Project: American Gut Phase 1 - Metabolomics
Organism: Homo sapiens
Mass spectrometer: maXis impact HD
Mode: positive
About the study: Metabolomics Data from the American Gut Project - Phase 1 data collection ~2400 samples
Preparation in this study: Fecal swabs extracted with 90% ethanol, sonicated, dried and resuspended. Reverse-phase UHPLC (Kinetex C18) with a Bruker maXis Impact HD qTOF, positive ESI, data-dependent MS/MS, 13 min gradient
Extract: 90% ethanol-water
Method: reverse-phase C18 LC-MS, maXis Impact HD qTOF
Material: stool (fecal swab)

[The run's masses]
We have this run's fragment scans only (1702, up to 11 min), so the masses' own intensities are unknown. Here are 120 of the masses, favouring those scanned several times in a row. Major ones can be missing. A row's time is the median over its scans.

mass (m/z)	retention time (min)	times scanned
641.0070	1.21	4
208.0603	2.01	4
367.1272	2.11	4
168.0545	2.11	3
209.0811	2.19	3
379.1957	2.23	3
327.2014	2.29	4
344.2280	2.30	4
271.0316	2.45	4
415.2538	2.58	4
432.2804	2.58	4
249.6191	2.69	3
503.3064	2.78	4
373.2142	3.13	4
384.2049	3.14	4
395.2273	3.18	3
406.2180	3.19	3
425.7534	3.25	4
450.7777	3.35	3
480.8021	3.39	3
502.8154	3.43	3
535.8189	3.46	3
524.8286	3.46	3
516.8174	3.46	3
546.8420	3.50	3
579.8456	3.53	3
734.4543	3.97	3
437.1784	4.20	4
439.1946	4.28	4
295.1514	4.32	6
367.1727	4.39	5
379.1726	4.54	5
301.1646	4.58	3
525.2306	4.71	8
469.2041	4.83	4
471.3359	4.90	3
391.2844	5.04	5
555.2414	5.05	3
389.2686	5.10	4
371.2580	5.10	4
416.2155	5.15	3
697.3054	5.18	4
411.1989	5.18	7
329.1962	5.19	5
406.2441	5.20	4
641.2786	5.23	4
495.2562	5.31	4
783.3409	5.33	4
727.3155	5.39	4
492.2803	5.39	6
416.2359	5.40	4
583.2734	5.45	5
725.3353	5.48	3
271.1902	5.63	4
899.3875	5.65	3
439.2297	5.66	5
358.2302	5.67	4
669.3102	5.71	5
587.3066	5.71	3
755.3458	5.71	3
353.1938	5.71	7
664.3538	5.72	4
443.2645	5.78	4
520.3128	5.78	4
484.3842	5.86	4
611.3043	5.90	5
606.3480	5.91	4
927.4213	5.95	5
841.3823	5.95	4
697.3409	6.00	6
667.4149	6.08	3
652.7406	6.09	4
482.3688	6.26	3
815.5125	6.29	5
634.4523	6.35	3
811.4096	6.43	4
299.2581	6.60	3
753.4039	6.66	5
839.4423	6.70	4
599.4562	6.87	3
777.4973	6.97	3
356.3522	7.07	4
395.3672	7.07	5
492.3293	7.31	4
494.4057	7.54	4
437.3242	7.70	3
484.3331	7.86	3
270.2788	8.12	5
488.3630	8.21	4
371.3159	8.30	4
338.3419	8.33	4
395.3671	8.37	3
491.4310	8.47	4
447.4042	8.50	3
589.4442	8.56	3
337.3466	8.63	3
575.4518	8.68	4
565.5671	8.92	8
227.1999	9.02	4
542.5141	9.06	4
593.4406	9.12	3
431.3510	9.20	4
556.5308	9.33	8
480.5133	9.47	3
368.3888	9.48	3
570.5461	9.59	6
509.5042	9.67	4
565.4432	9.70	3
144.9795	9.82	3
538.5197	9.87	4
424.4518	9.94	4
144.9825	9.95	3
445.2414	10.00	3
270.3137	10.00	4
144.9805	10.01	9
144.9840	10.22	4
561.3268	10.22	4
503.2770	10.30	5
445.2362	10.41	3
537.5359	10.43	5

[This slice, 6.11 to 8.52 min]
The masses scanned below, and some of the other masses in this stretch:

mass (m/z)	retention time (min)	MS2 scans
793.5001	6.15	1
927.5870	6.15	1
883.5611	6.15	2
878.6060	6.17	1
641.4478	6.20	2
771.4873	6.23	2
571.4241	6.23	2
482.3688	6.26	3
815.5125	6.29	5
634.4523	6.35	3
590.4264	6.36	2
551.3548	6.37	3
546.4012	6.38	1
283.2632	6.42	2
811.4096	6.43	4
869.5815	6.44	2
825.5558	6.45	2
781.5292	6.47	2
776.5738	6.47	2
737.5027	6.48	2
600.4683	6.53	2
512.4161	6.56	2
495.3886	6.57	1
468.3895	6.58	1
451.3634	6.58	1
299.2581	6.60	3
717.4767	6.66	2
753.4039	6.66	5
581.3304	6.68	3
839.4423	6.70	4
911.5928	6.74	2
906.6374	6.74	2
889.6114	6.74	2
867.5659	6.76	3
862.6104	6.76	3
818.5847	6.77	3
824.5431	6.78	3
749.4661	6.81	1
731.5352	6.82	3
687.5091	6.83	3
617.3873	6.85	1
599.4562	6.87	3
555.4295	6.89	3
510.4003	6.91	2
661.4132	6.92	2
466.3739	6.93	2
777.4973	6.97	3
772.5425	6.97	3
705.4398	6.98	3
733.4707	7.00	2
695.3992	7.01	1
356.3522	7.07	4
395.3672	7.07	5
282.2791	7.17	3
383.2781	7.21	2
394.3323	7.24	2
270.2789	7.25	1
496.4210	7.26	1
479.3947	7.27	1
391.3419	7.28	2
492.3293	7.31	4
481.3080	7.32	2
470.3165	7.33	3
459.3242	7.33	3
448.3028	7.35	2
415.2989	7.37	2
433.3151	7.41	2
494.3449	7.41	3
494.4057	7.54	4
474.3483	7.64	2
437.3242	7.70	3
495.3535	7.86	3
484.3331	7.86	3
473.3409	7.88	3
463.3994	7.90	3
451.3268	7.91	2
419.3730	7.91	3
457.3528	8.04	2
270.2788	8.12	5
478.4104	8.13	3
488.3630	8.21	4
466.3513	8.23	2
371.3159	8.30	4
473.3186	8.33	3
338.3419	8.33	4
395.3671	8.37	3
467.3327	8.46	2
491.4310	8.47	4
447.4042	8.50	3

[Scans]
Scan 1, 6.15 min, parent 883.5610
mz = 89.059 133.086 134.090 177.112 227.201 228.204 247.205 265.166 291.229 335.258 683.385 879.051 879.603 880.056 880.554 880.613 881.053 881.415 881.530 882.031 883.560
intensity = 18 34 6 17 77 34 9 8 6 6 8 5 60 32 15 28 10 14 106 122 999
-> Ion formula probably C42H84NaO17+.

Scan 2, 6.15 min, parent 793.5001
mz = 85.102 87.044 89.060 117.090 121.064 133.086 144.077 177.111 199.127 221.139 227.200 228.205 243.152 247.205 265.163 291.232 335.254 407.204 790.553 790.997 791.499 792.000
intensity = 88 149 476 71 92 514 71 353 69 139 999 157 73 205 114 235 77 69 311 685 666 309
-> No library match. No formula scored well. Low-mass fragments fit 89.060 C4H9O2+, 87.044 C4H7O2+, 85.102 C6H13+.

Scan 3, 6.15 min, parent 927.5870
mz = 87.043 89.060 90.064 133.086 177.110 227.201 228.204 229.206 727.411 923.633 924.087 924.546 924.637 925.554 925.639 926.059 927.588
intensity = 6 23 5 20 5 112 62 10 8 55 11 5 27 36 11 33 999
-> Ion formula probably C44H88NaO18+. A better scan would help confirm this.

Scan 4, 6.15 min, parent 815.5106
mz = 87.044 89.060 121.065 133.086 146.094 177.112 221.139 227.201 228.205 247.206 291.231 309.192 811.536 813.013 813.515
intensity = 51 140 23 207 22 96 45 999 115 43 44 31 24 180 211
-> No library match. No formula scored well. Low-mass fragments fit 89.060 C4H9O2+, 87.044 C4H7O2+.

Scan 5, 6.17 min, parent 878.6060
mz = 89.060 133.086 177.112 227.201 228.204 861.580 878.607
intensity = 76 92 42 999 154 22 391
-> Likely CCCCCCCCCCCC(=O)OCCOCCOCCOCCOCCOCCOCCOCCOCCOCCOCCOCCOCCOCCOCCO or a close isomer (C42H84O17, [M+NH4]+).
Annotated peaks: m/z 878.607 C42H88NO17+ precursor; m/z 227.201 C14H27O2+; m/z 89.060 C4H9O2+

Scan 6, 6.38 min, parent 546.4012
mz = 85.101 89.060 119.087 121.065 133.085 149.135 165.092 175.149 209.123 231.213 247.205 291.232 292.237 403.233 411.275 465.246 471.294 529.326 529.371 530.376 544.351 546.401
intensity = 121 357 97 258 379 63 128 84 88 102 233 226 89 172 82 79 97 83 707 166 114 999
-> The ion is C29H56NO8+.
Candidates for C29H52O8 [M+NH4]+, with the chance of each: CCCCCCCCCc1ccc(OCCOCCOCCOCCOCCOCCOCCO)cc1: 38%; CC(C)CCCCCCc1ccc(OCCOCCOCCOCCOCCOCCOCCO)cc1: 6%; not listed: 56%
Annotated peaks: m/z 546.401 C29H56NO8+ precursor; m/z 529.371 C29H53O8+ loss of NH3; m/z 403.233 C20H35O8+; m/z 291.232 C19H31O2+; m/z 247.205 C17H27O+; m/z 121.065 C8H9O+; m/z 85.101 C6H13+

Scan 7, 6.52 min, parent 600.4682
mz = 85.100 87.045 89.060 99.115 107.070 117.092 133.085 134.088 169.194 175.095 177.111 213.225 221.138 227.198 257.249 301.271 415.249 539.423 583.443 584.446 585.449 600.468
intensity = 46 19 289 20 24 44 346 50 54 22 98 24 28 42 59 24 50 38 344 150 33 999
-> Tentative: Polidocanol (C30H62O10, [M+NH4]+), CCCCCCCCCCCCOCCOCCOCCOCCOCCOCCOCCOCCOCCO, or a close isomer. Chain, branch and double-bond positions are not determined.
Annotated peaks: m/z 600.468 C30H66NO10+ precursor; m/z 583.443 C30H63O10+ loss of NH3; m/z 301.271 C18H37O3+; m/z 221.138 C10H21O5+; m/z 169.194 C12H25+; m/z 107.070 C4H11O3+; m/z 89.060 C4H9O2+; m/z 87.045 C4H7O2+; m/z 85.100 C6H13+

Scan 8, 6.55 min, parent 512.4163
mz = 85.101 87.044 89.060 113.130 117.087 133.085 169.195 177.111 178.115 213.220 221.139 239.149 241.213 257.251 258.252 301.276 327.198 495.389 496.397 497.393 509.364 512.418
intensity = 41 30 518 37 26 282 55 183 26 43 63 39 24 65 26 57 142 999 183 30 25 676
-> [M+NH4]+ of C26H54O8; a weak lead is Dodecylheptaglycol, CCCCCCCCCCCCOCCOCCOCCOCCOCCOCCOCCO or something close to it. Class: Organooxygen compounds.
Annotated peaks: m/z 512.418 C26H58NO8+ precursor; m/z 495.389 C26H55O8+ loss of NH3; m/z 221.139 C10H21O5+; m/z 213.220 C14H29O+; m/z 169.195 C12H25+; m/z 89.060 C4H9O2+; m/z 85.101 C6H13+

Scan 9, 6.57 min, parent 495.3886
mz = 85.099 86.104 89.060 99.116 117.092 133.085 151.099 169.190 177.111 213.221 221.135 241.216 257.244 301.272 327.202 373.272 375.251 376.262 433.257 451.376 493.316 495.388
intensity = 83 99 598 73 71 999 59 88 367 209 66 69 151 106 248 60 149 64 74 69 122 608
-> Appears at about the same time as scan 8, and the two masses fit one molecule, C26H54O8, as [M+NH4]+ there and [M+H]+ here. That would make the ion C26H55O8+.
Candidates for C26H54O8 [M+H]+, with the chance of each: Dodecylheptaglycol, CCCCCCCCCCCCOCCOCCOCCOCCOCCOCCOCCO: 48%; not listed: 52%
Annotated peaks: m/z 495.388 C26H55O8+ precursor; m/z 327.202 C14H31O8+; m/z 301.272 C18H37O3+; m/z 241.216 C15H29O2+; m/z 213.221 C14H29O+; m/z 117.092 C6H13O2+; m/z 89.060 C4H9O2+

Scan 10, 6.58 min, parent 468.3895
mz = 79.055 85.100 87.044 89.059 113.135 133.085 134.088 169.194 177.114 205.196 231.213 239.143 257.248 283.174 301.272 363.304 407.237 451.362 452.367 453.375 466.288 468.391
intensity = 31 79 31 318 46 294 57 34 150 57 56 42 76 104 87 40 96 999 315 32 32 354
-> [M+NH4]+ of C24H50O7; a weak lead is Hexaethylene glycol monododecyl ether, CCCCCCCCCCCCOCCOCCOCCOCCOCCOCCO or something close to it.
Annotated peaks: m/z 468.391 C24H54NO7+ precursor; m/z 451.362 C24H51O7+ loss of NH3; m/z 283.174 C12H27O7+; m/z 257.248 C16H33O2+; m/z 85.100 C6H13+

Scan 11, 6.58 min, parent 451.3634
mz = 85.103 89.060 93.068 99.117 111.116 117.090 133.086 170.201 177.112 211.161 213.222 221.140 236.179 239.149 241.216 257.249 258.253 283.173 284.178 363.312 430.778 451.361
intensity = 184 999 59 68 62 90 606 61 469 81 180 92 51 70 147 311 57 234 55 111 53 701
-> Appears at about the same time as scan 10, and together they fit one molecule, C24H50O7, as [M+NH4]+ there and [M+H]+ here. That would make the ion C24H51O7+.
Candidates for C24H50O7 [M+H]+, with the chance of each: Hexaethylene glycol monododecyl ether, CCCCCCCCCCCCOCCOCCOCCOCCOCCOCCO: 46%; not listed: 54%
Annotated peaks: m/z 451.361 C24H51O7+ precursor; m/z 363.312 C20H43O5+ loss of C4H8O2; m/z 241.216 C15H29O2+; m/z 239.149 C10H23O6+; m/z 213.222 C14H29O+; m/z 117.090 C6H13O2+; m/z 99.117 C7H15+

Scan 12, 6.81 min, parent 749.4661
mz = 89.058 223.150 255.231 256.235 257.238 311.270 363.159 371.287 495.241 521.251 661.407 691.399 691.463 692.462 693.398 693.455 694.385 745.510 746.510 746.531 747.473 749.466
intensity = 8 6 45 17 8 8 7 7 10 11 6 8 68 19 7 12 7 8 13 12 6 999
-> Ion formula probably C36H70NaO14+. Another ion of the same compound would help confirm this.
Annotated peaks: m/z 749.466 C36H70NaO14+ precursor; m/z 693.398 C32H62NaO14+ loss of C4H8; m/z 363.159 C23H23O4+; m/z 255.231 C16H31O2+

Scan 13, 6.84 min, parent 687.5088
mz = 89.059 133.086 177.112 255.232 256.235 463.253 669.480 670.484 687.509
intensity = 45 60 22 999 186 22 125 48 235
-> Ion formula probably C35H73O12+. The selected precursor is its M+2 isotope peak.

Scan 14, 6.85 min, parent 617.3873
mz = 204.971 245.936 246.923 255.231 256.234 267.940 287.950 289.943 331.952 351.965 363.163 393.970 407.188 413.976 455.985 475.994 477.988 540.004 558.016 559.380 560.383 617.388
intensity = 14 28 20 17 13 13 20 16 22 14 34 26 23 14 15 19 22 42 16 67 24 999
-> Ion formula probably C30H58NaO11+. A better scan would help confirm this.

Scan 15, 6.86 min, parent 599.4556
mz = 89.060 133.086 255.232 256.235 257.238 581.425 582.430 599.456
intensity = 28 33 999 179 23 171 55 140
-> Ion formula probably C31H65O10+. The selected precursor is its M+2 isotope peak.

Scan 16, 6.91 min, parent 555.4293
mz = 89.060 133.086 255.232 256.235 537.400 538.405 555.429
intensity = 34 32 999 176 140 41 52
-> Ion formula probably C29H61O9+. The selected precursor is its M+2 isotope peak.

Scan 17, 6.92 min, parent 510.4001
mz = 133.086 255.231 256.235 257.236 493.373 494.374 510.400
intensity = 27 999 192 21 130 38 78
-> [M+NH4]+ of C26H52O8; a weak lead is CCCCCCCCCCCCCC(=O)OCCOCCOCCOCCOCCOCCO or something close to it.
Annotated peaks: m/z 510.400 C26H56NO8+ precursor; m/z 493.373 C26H53O8+ loss of NH3; m/z 255.231 C16H31O2+

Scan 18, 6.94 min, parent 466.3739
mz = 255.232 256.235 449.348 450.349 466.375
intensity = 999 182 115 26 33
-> [M+NH4]+ of C24H48O7; a weak lead is CCCCCCCCCCCCCC(=O)OCCOCCOCCOCCOCCO or something close to it. Class: Fatty Acyls.
Annotated peaks: m/z 466.375 C24H52NO7+ precursor; m/z 449.348 C24H49O7+ loss of NH3; m/z 255.232 C16H31O2+

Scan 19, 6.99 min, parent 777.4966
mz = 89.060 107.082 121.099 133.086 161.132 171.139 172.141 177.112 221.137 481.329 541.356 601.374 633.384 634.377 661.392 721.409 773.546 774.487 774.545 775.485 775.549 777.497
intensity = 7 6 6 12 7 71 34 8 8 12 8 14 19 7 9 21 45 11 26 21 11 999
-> Ion formula probably C38H74NaO14+.

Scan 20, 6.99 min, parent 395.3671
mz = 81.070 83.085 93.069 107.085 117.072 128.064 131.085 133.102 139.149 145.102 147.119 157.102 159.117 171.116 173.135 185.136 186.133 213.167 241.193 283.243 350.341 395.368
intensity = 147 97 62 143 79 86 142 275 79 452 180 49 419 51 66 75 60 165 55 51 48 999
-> Ion formula probably C29H47+. Class: Steroids and steroid derivatives. A better scan would help confirm this.
Candidates, with the chance of each: Ikshusterol, CCC(CCC(C)C1CCC2C3C(O)C=C4CC(O)CCC4(C)C3CCC12C)C(C)C as [M+H-2H2O]+: 15%; Stigmast-4-ene-3,6-diol, CCC(CCC(C)C1CCC2C3CC(O)C4=CC(O)CCC4(C)C3CCC12C)C(C)C as [M+H-2H2O]+: 4%; CCC(CCC(C)C1CCC2C3C=CC4=CC=CCC4(C)C3CCC12C)C(C)C as [M+H]+: 3%; not listed: 78%
Annotated peaks: m/z 395.368 C29H47+ precursor; m/z 283.243 C21H31+; m/z 241.193 C18H25+; m/z 171.116 C13H15+; m/z 159.117 C12H15+; m/z 131.085 C10H11+; m/z 107.085 C8H11+; m/z 93.069 C7H9+; m/z 83.085 C6H11+; m/z 81.070 C6H9+

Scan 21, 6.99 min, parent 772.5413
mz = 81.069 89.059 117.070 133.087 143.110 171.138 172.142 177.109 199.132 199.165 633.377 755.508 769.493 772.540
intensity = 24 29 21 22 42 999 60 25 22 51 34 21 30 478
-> [M+NH4]+ of C38H74O14; a weak lead is CCCCCCCC(=O)OCCOCCOCCOCCOCCOCCOCCOCCOCCOCCOCCOC(=O)CCCCCCC or something close to it. A better scan would help confirm this.
Candidates for C38H74O14 [M+NH4]+, with the chance of each: CCCCCCCC(=O)OCCOCCOCCOCCOCCOCCOCCOCCOCCOCCOCCOC(=O)CCCCCCC: 23%; CCCCCCCCCC(=O)OCCOCCOCCOCCOCCOCCOCCOCCOCCOCCOCCOC(=O)CCCCC: 19%; CCCCCCCC(=O)OCCOCCOCCOCCOCCOCCOCCOCCOCCOCCOCCOC(=O)C(CC)CCCC: 11%; CCCCC(CC)C(=O)OCCOCCOCCOCCOCCOCCOCCOCCOCCOCCOCCOC(=O)C(CC)CCCC: 4%; not listed: 43%
Annotated peaks: m/z 772.540 C38H78NO14+ precursor; m/z 171.138 C10H19O2+

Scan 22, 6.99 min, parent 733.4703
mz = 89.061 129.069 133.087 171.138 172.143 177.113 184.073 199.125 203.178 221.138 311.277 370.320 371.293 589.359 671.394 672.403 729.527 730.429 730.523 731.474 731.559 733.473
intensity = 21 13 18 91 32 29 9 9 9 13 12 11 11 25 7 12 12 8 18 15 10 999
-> The ion is C36H70NaO13+. A better scan would help confirm this.

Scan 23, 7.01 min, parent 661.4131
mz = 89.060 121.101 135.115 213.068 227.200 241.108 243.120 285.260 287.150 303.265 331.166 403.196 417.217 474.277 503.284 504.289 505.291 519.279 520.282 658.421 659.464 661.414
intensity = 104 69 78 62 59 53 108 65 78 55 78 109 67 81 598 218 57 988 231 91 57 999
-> Ion C32H62NaO12+, likely [M+Na]+ of C32H62O12; structure open.
Annotated peaks: m/z 661.414 C32H62NaO12+ precursor; m/z 519.279 C23H44NaO11+; m/z 503.284 C23H44NaO10+; m/z 303.265 C19H36NaO+; m/z 243.120 C10H20NaO5+; m/z 241.108 C12H17O5+; m/z 227.200 C14H27O2+; m/z 121.101 C9H13+; m/z 89.060 C4H9O2+

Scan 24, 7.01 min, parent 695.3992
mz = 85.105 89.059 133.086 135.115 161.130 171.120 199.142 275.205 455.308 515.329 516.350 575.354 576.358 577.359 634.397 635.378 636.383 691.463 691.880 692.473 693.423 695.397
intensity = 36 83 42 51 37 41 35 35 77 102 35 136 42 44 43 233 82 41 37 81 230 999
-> Ion formula probably C35H60NaO12+. A better scan would help confirm this.

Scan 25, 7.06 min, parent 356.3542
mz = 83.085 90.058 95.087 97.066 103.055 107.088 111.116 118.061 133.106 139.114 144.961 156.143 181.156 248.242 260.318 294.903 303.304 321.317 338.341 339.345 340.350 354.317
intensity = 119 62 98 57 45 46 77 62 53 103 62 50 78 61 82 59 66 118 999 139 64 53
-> Ion formula probably C22H46NO2+.
Annotated peaks: m/z 338.341 C22H44NO+ loss of H2O; m/z 303.304 C22H39+ loss of 2 H2O + NH3; m/z 111.116 C8H15+; m/z 83.085 C6H11+

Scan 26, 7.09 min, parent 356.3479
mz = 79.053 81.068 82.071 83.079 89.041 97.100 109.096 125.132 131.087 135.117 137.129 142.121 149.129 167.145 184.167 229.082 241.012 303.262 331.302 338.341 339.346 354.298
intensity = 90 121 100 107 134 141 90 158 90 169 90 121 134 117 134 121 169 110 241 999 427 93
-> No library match. No formula scored well. Low-mass fragments fit 135.117 C10H15+, 125.132 C9H17+, 97.100 C7H13+.

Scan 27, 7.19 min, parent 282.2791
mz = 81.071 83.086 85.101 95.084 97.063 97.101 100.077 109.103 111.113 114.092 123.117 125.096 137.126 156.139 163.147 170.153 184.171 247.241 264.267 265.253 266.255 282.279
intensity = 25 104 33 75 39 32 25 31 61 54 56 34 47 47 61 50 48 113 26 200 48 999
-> The ion is C18H36NO+.
Annotated peaks: m/z 282.279 C18H36NO+ precursor; m/z 265.253 C18H33O+ loss of NH3; m/z 264.267 C18H34N+ loss of H2O; m/z 247.241 C18H31+ loss of H2O + NH3; m/z 170.153 C10H20NO+; m/z 156.139 C9H18NO+; m/z 125.096 C8H13O+; m/z 123.117 C9H15+; m/z 114.092 C6H12NO+; m/z 97.101 C7H13+; m/z 85.101 C6H13+; m/z 83.086 C6H11+; m/z 81.071 C6H9+

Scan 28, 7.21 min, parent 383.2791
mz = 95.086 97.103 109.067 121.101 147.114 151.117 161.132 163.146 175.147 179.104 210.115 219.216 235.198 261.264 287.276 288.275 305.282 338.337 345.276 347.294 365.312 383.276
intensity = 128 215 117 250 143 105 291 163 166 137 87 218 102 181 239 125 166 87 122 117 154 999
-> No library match. No formula scored well. Low-mass fragments fit 161.132 C12H17+, 121.101 C9H13+, 95.086 C7H11+.

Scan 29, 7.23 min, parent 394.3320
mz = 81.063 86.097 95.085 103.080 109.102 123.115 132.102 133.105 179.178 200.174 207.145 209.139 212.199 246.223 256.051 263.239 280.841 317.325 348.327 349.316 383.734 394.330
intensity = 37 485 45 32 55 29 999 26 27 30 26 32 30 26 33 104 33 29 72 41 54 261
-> Tentatively the lipid FA 18:2 amide of leucine (C24H43NO3, [M+H]+).
Annotated peaks: m/z 394.330 C24H44NO3+ precursor; m/z 348.327 C23H42NO+ loss of CH2O2; m/z 132.102 C6H14NO2+; m/z 109.102 C8H13+; m/z 95.085 C7H11+; m/z 86.097 C5H12N+

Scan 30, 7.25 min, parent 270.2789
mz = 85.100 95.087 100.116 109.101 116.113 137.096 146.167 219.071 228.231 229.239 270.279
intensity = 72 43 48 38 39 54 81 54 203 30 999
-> Ion formula probably C17H36NO+.

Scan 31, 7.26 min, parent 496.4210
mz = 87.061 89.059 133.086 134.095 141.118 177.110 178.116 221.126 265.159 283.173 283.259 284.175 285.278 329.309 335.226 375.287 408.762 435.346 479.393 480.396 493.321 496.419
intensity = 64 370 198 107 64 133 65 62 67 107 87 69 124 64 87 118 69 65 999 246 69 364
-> Ion formula probably C26H58NO7+.
Candidates for C26H54O7 [M+NH4]+, with the chance of each: 3,6,9,12,15,18-Hexaoxadotriacontan-1-ol, CCCCCCCCCCCCCCOCCOCCOCCOCCOCCOCCO: 20%; not listed: 80%
Annotated peaks: m/z 496.419 C26H58NO7+ precursor; m/z 479.393 C26H55O7+ loss of NH3; m/z 283.173 C12H27O7+

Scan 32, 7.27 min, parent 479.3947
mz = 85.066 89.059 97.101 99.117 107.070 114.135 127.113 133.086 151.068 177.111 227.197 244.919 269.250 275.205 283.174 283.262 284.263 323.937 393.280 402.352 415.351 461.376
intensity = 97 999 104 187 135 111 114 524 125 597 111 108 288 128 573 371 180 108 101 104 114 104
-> Ion formula probably C26H55O7+.
Candidates for C26H54O7 [M+H]+, with the chance of each: 3,6,9,12,15,18-Hexaoxadotriacontan-1-ol, CCCCCCCCCCCCCCOCCOCCOCCOCCOCCOCCO: 32%; CCCCCCCCCCCCCCOCOCCCOCCOCCOCCOCCO: 7%; CCCCCCCCCCOCCOCCOCCOCCOCCOCCCCCCO: 6%; CCCCCCCCCCCCCCC(O)COCCOCCOCCOCCOCCO: 5%; CCCCCCCCOCCOCCOCCOCCOCCOCCOCCCCCC: 4%; not listed: 46%
Annotated peaks: m/z 283.174 C12H27O7+; m/z 107.070 C4H11O3+; m/z 99.117 C7H15+; m/z 97.101 C7H13+

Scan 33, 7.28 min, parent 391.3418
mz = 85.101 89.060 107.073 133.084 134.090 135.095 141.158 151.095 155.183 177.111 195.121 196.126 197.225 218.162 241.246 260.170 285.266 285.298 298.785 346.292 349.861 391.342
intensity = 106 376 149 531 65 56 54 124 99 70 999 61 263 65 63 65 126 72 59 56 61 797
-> The ion is C22H47O5+. A better scan would help confirm this.

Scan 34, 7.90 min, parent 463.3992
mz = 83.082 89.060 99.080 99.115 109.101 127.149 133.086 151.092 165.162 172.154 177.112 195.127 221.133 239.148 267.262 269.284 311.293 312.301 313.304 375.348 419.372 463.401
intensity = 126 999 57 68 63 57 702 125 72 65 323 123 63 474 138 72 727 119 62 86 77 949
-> Ion C26H55O6+, likely [M+H]+ of C26H54O6; structure open.
Candidates for C26H54O6 [M+H]+, with the chance of each: 2-[2-[2-[2-(2-hexadecoxyethoxy)ethoxy]ethoxy]ethoxy]ethanol, CCCCCCCCCCCCCCCCOCCOCCOCCOCCOCCO: 52%; not listed: 48%
Annotated peaks: m/z 463.401 C26H55O6+ precursor; m/z 419.372 C24H51O5+ loss of C2H4O; m/z 375.348 C22H47O4+ loss of C4H8O2; m/z 269.284 C18H37O+; m/z 239.148 C10H23O6+; m/z 109.101 C8H13+; m/z 99.080 C6H11O+

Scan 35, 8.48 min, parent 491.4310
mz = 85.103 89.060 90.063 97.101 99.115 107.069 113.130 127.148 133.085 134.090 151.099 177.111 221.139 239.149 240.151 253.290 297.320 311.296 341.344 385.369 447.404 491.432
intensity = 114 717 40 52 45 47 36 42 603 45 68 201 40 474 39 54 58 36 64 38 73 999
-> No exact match. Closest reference: Laureth-5, CCCCCCCCCCCCOCCOCCOCCOCCOCCO ([M+H]+ 407.3367), shifted by +84.0939 (+C6H12). Likely C28H58O6, observed as [M+H]+. Suggests C6H12 more (longer chain). The scaffold is a hypothesis.
Annotated peaks: m/z 491.432 C28H59O6+ precursor; m/z 253.290 C18H37+; m/z 239.149 C10H23O6+; m/z 127.148 C9H19+; m/z 97.101 C7H13+

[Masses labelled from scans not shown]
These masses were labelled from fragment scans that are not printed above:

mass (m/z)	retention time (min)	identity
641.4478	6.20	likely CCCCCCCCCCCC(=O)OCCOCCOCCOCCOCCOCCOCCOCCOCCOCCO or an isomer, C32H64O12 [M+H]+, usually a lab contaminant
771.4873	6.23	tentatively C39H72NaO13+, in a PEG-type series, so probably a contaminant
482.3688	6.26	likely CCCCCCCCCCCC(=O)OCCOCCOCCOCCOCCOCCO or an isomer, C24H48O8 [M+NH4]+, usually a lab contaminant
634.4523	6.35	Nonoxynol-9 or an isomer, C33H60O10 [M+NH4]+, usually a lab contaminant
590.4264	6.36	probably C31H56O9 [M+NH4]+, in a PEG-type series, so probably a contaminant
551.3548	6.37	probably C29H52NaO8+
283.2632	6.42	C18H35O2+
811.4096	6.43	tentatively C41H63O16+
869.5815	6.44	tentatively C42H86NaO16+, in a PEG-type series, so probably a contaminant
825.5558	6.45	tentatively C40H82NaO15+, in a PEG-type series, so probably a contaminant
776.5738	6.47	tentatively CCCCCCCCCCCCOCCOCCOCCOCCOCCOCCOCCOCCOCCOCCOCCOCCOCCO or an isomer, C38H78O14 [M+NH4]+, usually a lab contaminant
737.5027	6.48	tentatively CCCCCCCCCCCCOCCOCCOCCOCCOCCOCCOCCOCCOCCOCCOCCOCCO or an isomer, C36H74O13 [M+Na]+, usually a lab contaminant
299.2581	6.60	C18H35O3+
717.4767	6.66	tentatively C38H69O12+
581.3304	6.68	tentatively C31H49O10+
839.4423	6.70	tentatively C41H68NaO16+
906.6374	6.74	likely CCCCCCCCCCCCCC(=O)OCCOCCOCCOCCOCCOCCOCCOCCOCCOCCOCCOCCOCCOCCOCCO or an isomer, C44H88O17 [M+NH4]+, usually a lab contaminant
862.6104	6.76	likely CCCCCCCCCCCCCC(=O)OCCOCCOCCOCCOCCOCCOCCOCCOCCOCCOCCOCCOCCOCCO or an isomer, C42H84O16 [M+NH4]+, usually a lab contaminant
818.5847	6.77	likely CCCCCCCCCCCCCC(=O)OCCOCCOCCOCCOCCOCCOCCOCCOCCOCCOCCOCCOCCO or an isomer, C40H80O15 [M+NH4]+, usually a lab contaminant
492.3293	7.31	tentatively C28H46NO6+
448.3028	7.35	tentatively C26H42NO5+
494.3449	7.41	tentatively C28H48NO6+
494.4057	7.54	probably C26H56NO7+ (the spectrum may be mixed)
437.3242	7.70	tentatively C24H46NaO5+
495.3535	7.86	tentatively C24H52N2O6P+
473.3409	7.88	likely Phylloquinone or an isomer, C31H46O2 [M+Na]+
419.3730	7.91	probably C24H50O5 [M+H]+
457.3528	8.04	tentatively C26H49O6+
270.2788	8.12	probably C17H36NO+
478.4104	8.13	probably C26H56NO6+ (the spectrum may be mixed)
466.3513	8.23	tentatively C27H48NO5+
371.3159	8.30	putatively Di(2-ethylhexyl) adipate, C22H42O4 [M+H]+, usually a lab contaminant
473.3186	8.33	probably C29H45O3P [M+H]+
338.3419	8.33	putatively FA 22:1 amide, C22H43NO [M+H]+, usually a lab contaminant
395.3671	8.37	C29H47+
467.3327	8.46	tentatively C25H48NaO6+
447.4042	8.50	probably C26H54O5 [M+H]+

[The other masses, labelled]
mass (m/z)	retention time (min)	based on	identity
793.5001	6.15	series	likely a PEG-type polymer or detergent, in a series with steps of C2H4O
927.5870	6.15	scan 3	tentatively C44H88NaO18+
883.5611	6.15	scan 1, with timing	probably [M+Na]+ of the molecule that gives 878.6060 (C42H84O17), usually a lab contaminant
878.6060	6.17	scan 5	likely CCCCCCCCCCCC(=O)OCCOCCOCCOCCOCCOCCOCCOCCOCCOCCOCCOCCOCCOCCOCCO or an isomer, C42H84O17 [M+NH4]+, usually a lab contaminant
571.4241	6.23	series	likely a PEG-type polymer or detergent, in a series with steps of C2H4O
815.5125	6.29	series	likely a PEG-type polymer or detergent, in a series with steps of C2H4O
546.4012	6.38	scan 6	C29H56NO8+, in a PEG-type series, so probably a contaminant
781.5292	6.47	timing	probably [M+Na]+ of the molecule that gives 776.5738 (C38H78O14), usually a lab contaminant
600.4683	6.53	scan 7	tentatively Polidocanol or an isomer, C30H62O10 [M+NH4]+, usually a lab contaminant
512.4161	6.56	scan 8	tentatively Dodecylheptaglycol or an isomer, C26H54O8 [M+NH4]+, usually a lab contaminant
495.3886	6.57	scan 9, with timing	probably [M+H]+ of the molecule that gives 512.4161 (tentatively Dodecylheptaglycol or an isomer), usually a lab contaminant
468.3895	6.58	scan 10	tentatively Hexaethylene glycol monododecyl ether or an isomer, C24H50O7 [M+NH4]+, usually a lab contaminant
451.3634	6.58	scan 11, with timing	probably [M+H]+ of the molecule that gives 468.3895 (tentatively Hexaethylene glycol monododecyl ether or an isomer), usually a lab contaminant
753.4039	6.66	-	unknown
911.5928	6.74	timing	probably [M+Na]+ of the molecule that gives 906.6374 (C44H88O17), usually a lab contaminant
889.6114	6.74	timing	probably [M+H]+ of the molecule that gives 906.6374 (C44H88O17), usually a lab contaminant
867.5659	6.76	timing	probably [M+Na]+ of the molecule that gives 862.6104 (C42H84O16), usually a lab contaminant
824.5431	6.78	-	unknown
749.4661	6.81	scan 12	tentatively C36H70NaO14+
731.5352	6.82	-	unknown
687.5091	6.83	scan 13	perhaps an isotope peak of C35H73O12+
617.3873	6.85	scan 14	tentatively C30H58NaO11+
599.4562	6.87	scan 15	perhaps an isotope peak of C31H65O10+
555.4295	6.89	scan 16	perhaps an isotope peak of C29H61O9+
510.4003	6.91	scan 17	tentatively CCCCCCCCCCCCCC(=O)OCCOCCOCCOCCOCCOCCO or an isomer, C26H52O8 [M+NH4]+, usually a lab contaminant
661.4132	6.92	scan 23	probably C32H62O12 [M+Na]+
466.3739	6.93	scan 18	tentatively CCCCCCCCCCCCCC(=O)OCCOCCOCCOCCOCCO or an isomer, C24H48O7 [M+NH4]+, usually a lab contaminant
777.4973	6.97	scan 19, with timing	probably [M+Na]+ of the molecule that gives 772.5425 (C38H74O14), usually a lab contaminant
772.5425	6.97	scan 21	tentatively CCCCCCCC(=O)OCCOCCOCCOCCOCCOCCOCCOCCOCCOCCOCCOC(=O)CCCCCCC or an isomer, C38H74O14 [M+NH4]+, usually a lab contaminant
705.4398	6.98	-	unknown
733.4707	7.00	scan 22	probably C36H70NaO13+
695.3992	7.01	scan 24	tentatively C35H60NaO12+
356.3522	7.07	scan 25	tentatively C22H46NO2+
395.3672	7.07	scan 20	tentatively C29H47+
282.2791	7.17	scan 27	C18H36NO+
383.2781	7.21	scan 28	unknown
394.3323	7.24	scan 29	tentatively FA 18:2 amide of leucine, C24H43NO3 [M+H]+
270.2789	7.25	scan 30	tentatively C17H36NO+
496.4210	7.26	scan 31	tentatively C26H58NO7+
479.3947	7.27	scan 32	tentatively C26H55O7+
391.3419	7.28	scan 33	probably C22H47O5+
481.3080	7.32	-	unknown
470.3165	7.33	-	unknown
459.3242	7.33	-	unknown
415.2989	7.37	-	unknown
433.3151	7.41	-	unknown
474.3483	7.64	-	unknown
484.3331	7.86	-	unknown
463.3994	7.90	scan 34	probably C26H54O6 [M+H]+
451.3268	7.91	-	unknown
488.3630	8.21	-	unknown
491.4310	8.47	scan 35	probably C28H58O6 [M+H]+

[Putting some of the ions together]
- At 6.17 min, 2 masses probably come from one molecule, likely CCCCCCCCCCCC(=O)OCCOCCOCCOCCOCCOCCOCCOCCOCCOCCOCCOCCOCCOCCOCCO or an isomer (C42H84O17), usually a lab contaminant: 878.6060 [M+NH4]+ and 883.5611 [M+Na]+.
- At 6.47 min, 2 masses probably come from one molecule, tentatively CCCCCCCCCCCCOCCOCCOCCOCCOCCOCCOCCOCCOCCOCCOCCOCCOCCO or an isomer (C38H78O14), usually a lab contaminant: 776.5738 [M+NH4]+ and 781.5292 [M+Na]+.
- At 6.56 min, 2 masses probably come from one molecule, tentatively Dodecylheptaglycol or an isomer (C26H54O8), usually a lab contaminant: 512.4161 [M+NH4]+ and 495.3886 [M+H]+.
- At 6.58 min, 2 masses probably come from one molecule, tentatively Hexaethylene glycol monododecyl ether or an isomer (C24H50O7), usually a lab contaminant: 468.3895 [M+NH4]+ and 451.3634 [M+H]+.
- At 6.74 min, 3 masses probably come from one molecule, likely CCCCCCCCCCCCCC(=O)OCCOCCOCCOCCOCCOCCOCCOCCOCCOCCOCCOCCOCCOCCOCCO or an isomer (C44H88O17), usually a lab contaminant: 906.6374 [M+NH4]+, 889.6114 [M+H]+ and 911.5928 [M+Na]+.
- At 6.76 min, 2 masses probably come from one molecule, likely CCCCCCCCCCCCCC(=O)OCCOCCOCCOCCOCCOCCOCCOCCOCCOCCOCCOCCOCCOCCO or an isomer (C42H84O16), usually a lab contaminant: 862.6104 [M+NH4]+ and 867.5659 [M+Na]+.
- At 6.97 min, 2 masses probably come from one molecule, tentatively CCCCCCCC(=O)OCCOCCOCCOCCOCCOCCOCCOCCOCCOCCOCCOC(=O)CCCCCCC or an isomer (C38H74O14), usually a lab contaminant: 772.5425 [M+NH4]+ and 777.4973 [M+Na]+.